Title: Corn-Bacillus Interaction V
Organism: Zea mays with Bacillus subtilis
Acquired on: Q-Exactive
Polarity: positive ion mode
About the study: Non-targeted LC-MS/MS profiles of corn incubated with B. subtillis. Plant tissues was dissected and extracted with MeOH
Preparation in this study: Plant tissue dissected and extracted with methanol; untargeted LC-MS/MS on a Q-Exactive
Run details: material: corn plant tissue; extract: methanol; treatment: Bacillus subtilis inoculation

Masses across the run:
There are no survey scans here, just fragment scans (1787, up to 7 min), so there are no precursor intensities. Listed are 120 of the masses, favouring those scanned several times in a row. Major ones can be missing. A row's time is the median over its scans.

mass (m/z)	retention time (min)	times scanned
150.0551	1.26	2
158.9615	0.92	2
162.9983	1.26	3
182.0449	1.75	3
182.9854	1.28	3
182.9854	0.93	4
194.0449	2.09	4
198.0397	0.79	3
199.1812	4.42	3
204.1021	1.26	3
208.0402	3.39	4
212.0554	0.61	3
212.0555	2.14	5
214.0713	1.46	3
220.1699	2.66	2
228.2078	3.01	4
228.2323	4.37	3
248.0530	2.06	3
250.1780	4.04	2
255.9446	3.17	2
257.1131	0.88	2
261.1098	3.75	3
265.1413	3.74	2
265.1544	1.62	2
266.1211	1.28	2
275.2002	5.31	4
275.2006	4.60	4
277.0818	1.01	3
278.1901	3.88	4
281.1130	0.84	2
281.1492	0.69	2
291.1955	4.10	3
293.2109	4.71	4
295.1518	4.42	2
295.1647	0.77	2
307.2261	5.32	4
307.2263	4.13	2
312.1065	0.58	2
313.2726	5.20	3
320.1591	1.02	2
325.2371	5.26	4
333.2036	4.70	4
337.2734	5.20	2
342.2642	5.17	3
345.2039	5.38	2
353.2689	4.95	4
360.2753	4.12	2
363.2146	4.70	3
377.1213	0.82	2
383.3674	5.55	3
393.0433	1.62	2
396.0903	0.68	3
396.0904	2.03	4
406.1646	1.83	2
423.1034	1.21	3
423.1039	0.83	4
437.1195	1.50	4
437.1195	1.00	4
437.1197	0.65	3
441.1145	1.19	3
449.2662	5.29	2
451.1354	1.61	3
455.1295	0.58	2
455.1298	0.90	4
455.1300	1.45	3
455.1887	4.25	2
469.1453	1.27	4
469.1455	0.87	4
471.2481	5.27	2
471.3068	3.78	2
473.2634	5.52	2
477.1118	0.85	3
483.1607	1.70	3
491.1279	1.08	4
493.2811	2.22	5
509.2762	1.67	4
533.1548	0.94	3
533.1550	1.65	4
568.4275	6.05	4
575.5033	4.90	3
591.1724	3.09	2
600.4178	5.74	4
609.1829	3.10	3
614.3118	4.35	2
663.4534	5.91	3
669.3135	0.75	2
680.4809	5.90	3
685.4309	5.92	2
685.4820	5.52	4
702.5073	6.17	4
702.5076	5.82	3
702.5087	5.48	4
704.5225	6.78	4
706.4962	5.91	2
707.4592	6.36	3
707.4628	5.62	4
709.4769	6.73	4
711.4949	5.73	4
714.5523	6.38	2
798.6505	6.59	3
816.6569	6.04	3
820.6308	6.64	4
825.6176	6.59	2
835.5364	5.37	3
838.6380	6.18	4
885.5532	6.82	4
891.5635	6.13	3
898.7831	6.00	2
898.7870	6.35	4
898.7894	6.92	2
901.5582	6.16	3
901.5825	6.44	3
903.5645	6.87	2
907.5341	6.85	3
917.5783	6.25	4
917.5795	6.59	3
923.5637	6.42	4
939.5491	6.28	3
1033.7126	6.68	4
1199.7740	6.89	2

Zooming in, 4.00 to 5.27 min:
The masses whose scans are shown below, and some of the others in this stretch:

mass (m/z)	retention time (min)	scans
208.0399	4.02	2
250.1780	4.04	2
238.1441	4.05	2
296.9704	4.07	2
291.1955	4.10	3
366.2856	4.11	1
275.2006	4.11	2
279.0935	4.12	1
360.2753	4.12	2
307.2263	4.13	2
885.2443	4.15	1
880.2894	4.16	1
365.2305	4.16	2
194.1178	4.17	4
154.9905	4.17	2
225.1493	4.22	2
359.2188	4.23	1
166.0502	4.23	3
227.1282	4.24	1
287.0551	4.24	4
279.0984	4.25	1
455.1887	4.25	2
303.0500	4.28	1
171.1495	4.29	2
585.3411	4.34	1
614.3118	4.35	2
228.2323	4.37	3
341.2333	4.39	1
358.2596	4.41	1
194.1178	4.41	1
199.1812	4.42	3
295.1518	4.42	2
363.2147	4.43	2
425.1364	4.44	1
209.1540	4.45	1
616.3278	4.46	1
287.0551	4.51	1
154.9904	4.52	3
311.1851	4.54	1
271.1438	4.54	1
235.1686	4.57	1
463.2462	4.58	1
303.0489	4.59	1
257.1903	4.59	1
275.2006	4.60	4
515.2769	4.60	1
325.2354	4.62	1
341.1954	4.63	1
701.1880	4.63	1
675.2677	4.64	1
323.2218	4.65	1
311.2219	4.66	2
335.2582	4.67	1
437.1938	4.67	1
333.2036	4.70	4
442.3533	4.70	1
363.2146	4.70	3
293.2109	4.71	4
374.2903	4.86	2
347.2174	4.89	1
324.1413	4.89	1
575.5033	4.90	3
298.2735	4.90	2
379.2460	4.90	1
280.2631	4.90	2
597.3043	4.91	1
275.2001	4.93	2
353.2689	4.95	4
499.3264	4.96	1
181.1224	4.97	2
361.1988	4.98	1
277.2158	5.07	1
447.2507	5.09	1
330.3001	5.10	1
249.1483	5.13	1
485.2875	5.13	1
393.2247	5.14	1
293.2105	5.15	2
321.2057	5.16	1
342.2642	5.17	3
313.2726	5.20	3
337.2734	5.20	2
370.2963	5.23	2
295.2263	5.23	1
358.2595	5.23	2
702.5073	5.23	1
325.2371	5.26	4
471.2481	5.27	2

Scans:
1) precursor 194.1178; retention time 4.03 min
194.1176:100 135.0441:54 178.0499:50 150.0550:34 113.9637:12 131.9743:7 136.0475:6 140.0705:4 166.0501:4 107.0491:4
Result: Ion C11H16NO2+, likely [M+H]+ of C11H15NO2; structure open.
Peak assignments: 107.0491 = C7H7O+ loss of C4H9NO | 135.0441 = C8H7O2+ loss of C3H9N | 140.0705 = C7H10NO2+ loss of C4H6 | 150.0550 = C8H8NO2+ loss of C3H8 | 194.1176 = C11H16NO2+ precursor

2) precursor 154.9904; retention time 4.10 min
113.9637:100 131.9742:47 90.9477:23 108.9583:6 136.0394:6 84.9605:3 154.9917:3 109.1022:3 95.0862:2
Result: Reads as inorganic or metal-containing ion.

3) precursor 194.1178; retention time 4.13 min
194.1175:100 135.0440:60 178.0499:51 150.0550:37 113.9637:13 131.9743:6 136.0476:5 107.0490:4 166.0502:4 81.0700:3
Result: Ion C11H16NO2+, likely [M+H]+ of C11H15NO2; structure open.
Peak assignments: 81.0700 = C6H9+ loss of C5H7NO2 | 107.0490 = C7H7O+ loss of C4H9NO | 135.0440 = C8H7O2+ loss of C3H9N | 150.0550 = C8H8NO2+ loss of C3H8 | 194.1175 = C11H16NO2+ precursor

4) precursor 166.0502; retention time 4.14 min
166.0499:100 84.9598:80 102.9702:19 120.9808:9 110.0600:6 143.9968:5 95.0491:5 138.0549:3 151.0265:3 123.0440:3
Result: Likely calcium adduct ion: CaC2H12N3O3+.

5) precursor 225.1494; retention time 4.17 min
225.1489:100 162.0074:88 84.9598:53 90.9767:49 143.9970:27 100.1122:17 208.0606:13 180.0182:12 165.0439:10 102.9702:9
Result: Ion formula probably C13H21O3+. A better scan would help confirm this. Much of the strong signal is not assigned to this ion.

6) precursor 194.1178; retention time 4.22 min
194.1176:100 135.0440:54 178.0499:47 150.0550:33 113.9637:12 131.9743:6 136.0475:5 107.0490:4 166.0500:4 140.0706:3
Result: Ion C11H16NO2+, likely [M+H]+ of C11H15NO2; structure open.
Peak assignments: 107.0490 = C7H7O+ loss of C4H9NO | 135.0440 = C8H7O2+ loss of C3H9N | 140.0706 = C7H10NO2+ loss of C4H6 | 150.0550 = C8H8NO2+ loss of C3H8 | 194.1176 = C11H16NO2+ precursor

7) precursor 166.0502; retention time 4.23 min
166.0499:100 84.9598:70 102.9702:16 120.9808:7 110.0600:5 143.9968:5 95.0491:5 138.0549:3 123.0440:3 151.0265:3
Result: Likely calcium adduct ion: CaC2H12N3O3+.

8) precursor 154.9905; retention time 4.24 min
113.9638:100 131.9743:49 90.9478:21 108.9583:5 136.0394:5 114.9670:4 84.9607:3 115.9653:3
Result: Reads as inorganic or metal-containing ion.

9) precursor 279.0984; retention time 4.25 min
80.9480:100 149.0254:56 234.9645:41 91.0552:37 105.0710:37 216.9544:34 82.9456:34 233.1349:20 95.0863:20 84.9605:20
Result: By mass alone: 95.0863 C7H11+, 91.0552 C7H7+. No confident formula. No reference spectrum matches.

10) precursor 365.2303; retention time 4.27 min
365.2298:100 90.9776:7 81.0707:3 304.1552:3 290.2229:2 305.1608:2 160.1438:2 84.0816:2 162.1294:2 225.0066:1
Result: By mass alone: 160.1438 C7H18N3O+, 84.0816 C5H10N+, 81.0707 C6H9+. No confident formula. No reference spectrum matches.

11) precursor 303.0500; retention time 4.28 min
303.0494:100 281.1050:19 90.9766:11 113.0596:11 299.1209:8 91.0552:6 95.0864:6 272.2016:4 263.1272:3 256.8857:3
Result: By mass alone: 95.0864 C7H11+. No confident formula. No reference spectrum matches.

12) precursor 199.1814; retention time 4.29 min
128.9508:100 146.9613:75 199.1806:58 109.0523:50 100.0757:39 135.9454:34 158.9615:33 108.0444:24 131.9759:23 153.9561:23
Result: No confident formula. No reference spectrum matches.

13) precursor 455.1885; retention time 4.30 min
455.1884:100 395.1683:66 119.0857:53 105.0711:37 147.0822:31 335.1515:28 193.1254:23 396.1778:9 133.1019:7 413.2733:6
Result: Ion formula probably C20H32NaO10+. A better scan would help confirm this.
Peak assignments: 119.0857 = C9H11+ | 133.1019 = C10H13+ | 395.1683 = C18H28NaO8+ loss of C2H4O2 | 455.1884 = C20H32NaO10+ precursor

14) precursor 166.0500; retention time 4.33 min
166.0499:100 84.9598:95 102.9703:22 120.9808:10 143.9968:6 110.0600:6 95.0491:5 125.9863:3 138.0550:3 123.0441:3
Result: Likely calcium adduct ion: CaC2H12N3O3+.

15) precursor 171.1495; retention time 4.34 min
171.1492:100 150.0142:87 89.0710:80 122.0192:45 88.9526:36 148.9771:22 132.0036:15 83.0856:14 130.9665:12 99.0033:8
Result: Ion formula probably C9H19N2O+. This spectrum alone may not be enough to confirm it. Much of the strong signal is not assigned to this ion.

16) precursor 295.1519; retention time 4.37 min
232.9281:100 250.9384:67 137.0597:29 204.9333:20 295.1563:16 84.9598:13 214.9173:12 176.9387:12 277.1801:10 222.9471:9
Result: Ion C14H24NaO5+, likely [M+Na]+ of C14H24O5; structure open. Much of the strong signal is not assigned to this ion.

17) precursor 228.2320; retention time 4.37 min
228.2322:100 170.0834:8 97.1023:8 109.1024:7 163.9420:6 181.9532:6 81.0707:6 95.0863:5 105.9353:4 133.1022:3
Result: Ion formula probably C14H30NO+.

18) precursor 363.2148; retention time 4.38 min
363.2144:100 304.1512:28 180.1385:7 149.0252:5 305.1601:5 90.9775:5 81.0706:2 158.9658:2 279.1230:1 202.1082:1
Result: The ion is C19H32NaO5+. Another ion of the same compound would help confirm this.

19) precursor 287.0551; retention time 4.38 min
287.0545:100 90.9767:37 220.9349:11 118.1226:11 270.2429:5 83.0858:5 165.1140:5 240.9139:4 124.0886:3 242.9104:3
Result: By mass alone: 83.0858 C6H11+. No confident formula. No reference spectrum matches.

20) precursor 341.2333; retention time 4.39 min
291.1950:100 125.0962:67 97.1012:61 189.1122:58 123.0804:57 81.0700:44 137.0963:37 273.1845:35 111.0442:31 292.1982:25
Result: A weak lead: FA 18:3;O3 methyl ester, C19H32O5, [M+H]+.
Peak assignments: 81.0700 = C6H9+ | 97.1012 = C7H13+ | 111.0442 = C6H7O2+ | 123.0804 = C8H11O+ | 125.0962 = C8H13O+ | 137.0963 = C9H13O+ | 189.1122 = C9H17O4+ loss of C10H16O | 273.1845 = C18H25O2+ | 291.1950 = C18H27O3+

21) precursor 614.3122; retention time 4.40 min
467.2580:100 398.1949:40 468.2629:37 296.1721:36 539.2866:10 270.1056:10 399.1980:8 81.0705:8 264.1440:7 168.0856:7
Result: Ion formula probably C29H48N3O9S+. Another ion of the same compound would help confirm this.
Peak assignments: 81.0705 = C6H9+ | 264.1440 = C11H22NO6+ | 270.1056 = C15H16N3S+ | 296.1721 = C12H26NO7+ | 398.1949 = C15H32N3O7S+ | 467.2580 = C24H39N2O5S+ loss of C5H9NO4

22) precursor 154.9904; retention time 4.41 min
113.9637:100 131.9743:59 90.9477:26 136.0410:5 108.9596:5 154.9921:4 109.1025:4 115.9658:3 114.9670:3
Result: Reads as inorganic or metal-containing ion.

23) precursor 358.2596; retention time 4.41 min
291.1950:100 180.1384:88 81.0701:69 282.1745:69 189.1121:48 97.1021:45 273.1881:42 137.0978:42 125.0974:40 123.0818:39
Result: Appears at about the same time as scan 20, and together they fit one molecule, C19H32O5, as [M+H]+ there and [M+NH4]+ here. The ion is then C19H36NO5+.

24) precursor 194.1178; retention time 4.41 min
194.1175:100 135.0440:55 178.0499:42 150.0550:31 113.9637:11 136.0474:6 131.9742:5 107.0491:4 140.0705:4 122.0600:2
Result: Ion C11H16NO2+, likely [M+H]+ of C11H15NO2; structure open.
Peak assignments: 107.0491 = C7H7O+ loss of C4H9NO | 122.0600 = C7H8NO+ loss of C4H8O | 135.0440 = C8H7O2+ loss of C3H9N | 140.0705 = C7H10NO2+ loss of C4H6 | 150.0550 = C8H8NO2+ loss of C3H8 | 194.1175 = C11H16NO2+ precursor

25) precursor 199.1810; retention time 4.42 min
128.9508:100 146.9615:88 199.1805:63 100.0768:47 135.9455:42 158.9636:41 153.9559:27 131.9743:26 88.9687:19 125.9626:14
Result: Ion formula probably C11H23N2O+. This spectrum alone may not be enough to confirm it. Much of the strong signal is not assigned to this ion.

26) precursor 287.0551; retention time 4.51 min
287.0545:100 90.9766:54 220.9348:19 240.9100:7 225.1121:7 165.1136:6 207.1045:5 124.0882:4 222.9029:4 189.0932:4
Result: Ion formula probably C15H11O6+. May be an in-source fragment.

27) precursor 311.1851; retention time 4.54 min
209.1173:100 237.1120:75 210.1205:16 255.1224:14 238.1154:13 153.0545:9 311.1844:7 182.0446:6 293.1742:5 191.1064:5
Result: Ion C17H27O5+, likely [M+H]+ of C17H26O5; structure open.
Peak assignments: 153.0545 = C8H9O3+ loss of C9H18O2 | 191.1064 = C12H15O2+ loss of C5H12O3 | 209.1173 = C12H17O3+ loss of C5H10O2 | 237.1120 = C13H17O4+ loss of C4H10O | 255.1224 = C13H19O5+ loss of C4H8 | 293.1742 = C17H25O4+ loss of H2O | 311.1844 = C17H27O5+ precursor

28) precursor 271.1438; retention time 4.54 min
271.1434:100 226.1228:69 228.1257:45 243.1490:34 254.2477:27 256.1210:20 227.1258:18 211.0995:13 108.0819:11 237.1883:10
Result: Ion C16H19N2O2+, likely [M+H]+ of C16H18N2O2; structure open.
Peak assignments: 211.0995 = C14H13NO+• | 226.1228 = C15H16NO+ loss of CH3NO | 228.1257 = C14H16N2O+• | 243.1490 = C15H19N2O+ loss of CO | 256.1210 = C15H16N2O2+• | 271.1434 = C16H19N2O2+ precursor

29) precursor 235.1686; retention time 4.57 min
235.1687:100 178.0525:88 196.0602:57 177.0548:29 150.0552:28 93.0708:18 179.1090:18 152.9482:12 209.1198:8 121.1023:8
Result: The ion is C15H23O2+. A better scan would help confirm this. Much of the strong signal is not assigned to this ion.

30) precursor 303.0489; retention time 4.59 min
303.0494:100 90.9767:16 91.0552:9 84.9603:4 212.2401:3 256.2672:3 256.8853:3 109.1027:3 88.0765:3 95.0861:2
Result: By mass alone: 95.0861 C7H11+, 88.0765 C4H10NO+. No confident formula. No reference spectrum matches.

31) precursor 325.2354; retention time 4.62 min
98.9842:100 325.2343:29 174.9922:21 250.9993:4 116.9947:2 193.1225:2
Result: Ion formula probably C19H33O4+. A better scan would help confirm this. Much of the strong signal is not assigned to this ion.

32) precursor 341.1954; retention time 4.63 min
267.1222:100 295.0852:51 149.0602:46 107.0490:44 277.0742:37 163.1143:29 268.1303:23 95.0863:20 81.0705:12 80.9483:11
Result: By mass alone: 95.0863 C7H11+, 81.0705 C6H9+. No confident formula. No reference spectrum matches.

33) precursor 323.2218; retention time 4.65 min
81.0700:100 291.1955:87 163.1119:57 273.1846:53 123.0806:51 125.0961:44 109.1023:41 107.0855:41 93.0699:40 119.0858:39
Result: A weak lead: FA 18:4;O2 methyl ester, C19H30O4, [M+H]+.
Peak assignments: 81.0700 = C6H9+ | 93.0699 = C7H9+ | 107.0855 = C8H11+ | 119.0858 = C9H11+ | 123.0806 = C8H11O+ | 125.0961 = C8H13O+ loss of C11H18O3 | 163.1119 = C11H15O+ loss of C8H16O3 | 273.1846 = C18H25O2+ | 291.1955 = C18H27O3+ loss of CH4O

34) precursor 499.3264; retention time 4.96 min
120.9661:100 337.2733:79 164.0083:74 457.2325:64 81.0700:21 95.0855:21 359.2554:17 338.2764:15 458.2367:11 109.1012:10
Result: Losses from the precursor: C6H10O5 to 337.2733. By mass alone: 109.1012 C8H13+, 95.0855 C7H11+, 81.0700 C6H9+. No confident formula. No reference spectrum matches.

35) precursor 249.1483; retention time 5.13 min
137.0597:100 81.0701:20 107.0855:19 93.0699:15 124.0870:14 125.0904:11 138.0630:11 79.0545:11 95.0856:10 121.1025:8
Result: Ion C15H21O3+, likely [M+H]+ of C15H20O3; structure open. A better scan would help confirm this.
Peak assignments: 79.0545 = C6H7+ loss of C9H14O3 | 81.0701 = C6H9+ loss of C9H12O3 | 93.0699 = C7H9+ loss of C8H12O3 | 95.0856 = C7H11+ loss of C8H10O3 | 107.0855 = C8H11+ loss of C7H10O3 | 137.0597 = C8H9O2+ loss of C7H12O

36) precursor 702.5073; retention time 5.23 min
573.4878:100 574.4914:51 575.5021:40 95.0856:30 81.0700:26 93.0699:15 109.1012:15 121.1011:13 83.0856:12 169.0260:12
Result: Ion formula probably C38H73NO8P+.
Peak assignments: 81.0700 = C6H9+ | 83.0856 = C6H11+ | 93.0699 = C7H9+ | 95.0856 = C7H11+ | 109.1012 = C8H13+ | 121.1011 = C9H13+ | 169.0260 = C4H10O5P+ | 573.4878 = C37H65O4+ | 575.5021 = C37H67O4+ loss of CH6NO4P
Structure candidates for C38H69O8P [M+NH4]+, most likely first: CCC=CCC=CCC=CCCCCCCCC(=O)OC(COC(=O)CCCCCCCCCCCCCCC)COP(=O)(O)OC 13% | none of these 87%

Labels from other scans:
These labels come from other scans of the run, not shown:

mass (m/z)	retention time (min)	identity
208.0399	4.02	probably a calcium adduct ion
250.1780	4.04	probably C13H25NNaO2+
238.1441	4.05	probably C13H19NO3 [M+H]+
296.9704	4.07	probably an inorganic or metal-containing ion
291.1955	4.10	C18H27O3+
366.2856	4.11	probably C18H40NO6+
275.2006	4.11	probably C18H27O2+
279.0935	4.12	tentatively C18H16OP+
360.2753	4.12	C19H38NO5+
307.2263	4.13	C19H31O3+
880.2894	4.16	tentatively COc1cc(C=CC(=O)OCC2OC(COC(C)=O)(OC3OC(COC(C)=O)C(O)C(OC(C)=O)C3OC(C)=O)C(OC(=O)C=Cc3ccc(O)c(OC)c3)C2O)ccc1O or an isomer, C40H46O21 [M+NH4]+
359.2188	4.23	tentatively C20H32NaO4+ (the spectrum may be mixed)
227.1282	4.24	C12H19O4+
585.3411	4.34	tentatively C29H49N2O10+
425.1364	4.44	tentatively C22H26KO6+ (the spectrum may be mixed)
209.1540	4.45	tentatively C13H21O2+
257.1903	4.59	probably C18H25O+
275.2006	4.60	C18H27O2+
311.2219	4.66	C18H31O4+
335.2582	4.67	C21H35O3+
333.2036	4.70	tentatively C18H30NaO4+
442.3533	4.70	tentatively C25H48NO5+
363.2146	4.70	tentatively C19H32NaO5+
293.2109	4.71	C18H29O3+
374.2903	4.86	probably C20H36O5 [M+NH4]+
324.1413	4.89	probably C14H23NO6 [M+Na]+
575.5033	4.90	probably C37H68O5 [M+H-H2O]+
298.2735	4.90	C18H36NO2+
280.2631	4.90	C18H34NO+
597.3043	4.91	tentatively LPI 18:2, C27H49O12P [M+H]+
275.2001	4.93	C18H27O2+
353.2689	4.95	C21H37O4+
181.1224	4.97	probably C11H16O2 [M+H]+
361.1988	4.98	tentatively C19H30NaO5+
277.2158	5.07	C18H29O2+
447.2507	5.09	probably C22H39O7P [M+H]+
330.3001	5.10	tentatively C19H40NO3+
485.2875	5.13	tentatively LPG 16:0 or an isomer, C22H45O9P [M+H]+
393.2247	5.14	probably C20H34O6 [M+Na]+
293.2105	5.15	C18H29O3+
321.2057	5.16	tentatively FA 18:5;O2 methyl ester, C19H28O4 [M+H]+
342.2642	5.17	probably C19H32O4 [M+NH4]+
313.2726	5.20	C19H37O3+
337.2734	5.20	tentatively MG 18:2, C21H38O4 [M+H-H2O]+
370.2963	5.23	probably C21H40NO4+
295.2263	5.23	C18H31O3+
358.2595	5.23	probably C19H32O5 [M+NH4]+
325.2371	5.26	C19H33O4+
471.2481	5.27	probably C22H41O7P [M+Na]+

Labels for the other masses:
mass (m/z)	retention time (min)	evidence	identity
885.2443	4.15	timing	probably [M+Na]+ of the molecule that gives 880.2894 (C40H46O21)
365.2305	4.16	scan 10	unassigned
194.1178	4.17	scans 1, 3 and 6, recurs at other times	probably C11H15NO2 [M+H]+ (perhaps background, or a peak's tail)
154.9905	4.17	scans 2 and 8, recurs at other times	probably an inorganic or metal-containing ion (perhaps background, or a peak's tail)
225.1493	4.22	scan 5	tentatively C13H21O3+ (the spectrum may be mixed)
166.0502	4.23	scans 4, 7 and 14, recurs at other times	probably a calcium adduct ion (perhaps background, or a peak's tail)
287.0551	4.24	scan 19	unassigned
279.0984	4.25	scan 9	unassigned
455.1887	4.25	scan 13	tentatively C20H32NaO10+
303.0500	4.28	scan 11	unassigned
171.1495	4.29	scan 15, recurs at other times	tentatively C9H19N2O+ (the spectrum may be mixed) (perhaps background, or a peak's tail)
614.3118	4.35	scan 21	tentatively C29H48N3O9S+
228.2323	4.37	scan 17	tentatively C14H30NO+
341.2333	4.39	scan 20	tentatively FA 18:3;O3 methyl ester, C19H32O5 [M+H]+
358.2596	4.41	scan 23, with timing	probably [M+NH4]+ of the molecule that gives 341.2333 (tentatively FA 18:3;O3 methyl ester)
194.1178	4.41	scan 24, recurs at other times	probably C11H15NO2 [M+H]+ (perhaps background, or a peak's tail)
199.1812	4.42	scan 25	tentatively C11H23N2O+ (the spectrum may be mixed)
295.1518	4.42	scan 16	probably C14H24O5 [M+Na]+ (the spectrum may be mixed)
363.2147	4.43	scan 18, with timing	probably [M+Na]+ of the molecule that gives 341.2333 (tentatively FA 18:3;O3 methyl ester)
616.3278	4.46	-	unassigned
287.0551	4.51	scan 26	tentatively C15H11O6+
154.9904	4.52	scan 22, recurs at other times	probably an inorganic or metal-containing ion (perhaps background, or a peak's tail)
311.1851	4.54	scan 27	probably C17H26O5 [M+H]+
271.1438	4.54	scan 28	probably C16H18N2O2 [M+H]+
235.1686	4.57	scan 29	probably C15H23O2+ (the spectrum may be mixed)
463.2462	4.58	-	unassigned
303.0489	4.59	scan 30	unassigned
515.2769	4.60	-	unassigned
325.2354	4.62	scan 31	tentatively C19H33O4+ (the spectrum may be mixed)
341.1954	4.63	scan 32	unassigned
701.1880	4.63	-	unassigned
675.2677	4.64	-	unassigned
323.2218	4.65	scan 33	tentatively FA 18:4;O2 methyl ester, C19H30O4 [M+H]+
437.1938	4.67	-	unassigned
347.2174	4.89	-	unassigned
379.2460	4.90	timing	probably [M+Na]+ of the molecule that gives 374.2903 (C20H36O5)
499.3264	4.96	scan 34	unassigned
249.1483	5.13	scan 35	probably C15H20O3 [M+H]+
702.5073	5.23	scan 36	tentatively C38H73NO8P+

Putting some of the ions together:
- At 4.16 min, 2 masses probably come from one molecule, tentatively COc1cc(C=CC(=O)OCC2OC(COC(C)=O)(OC3OC(COC(C)=O)C(O)C(OC(C)=O)C3OC(C)=O)C(OC(=O)C=Cc3ccc(O)c(OC)c3)C2O)ccc1O or an isomer (C40H46O21): 880.2894 [M+NH4]+ and 885.2443 [M+Na]+.
- At 4.39 min, 3 masses probably come from one molecule, tentatively FA 18:3;O3 methyl ester (C19H32O5): 341.2333 [M+H]+, 363.2147 [M+Na]+ and 358.2596 [M+NH4]+.
- At 4.86 min, 2 masses probably come from one molecule, C20H36O5: 374.2903 [M+NH4]+ and 379.2460 [M+Na]+.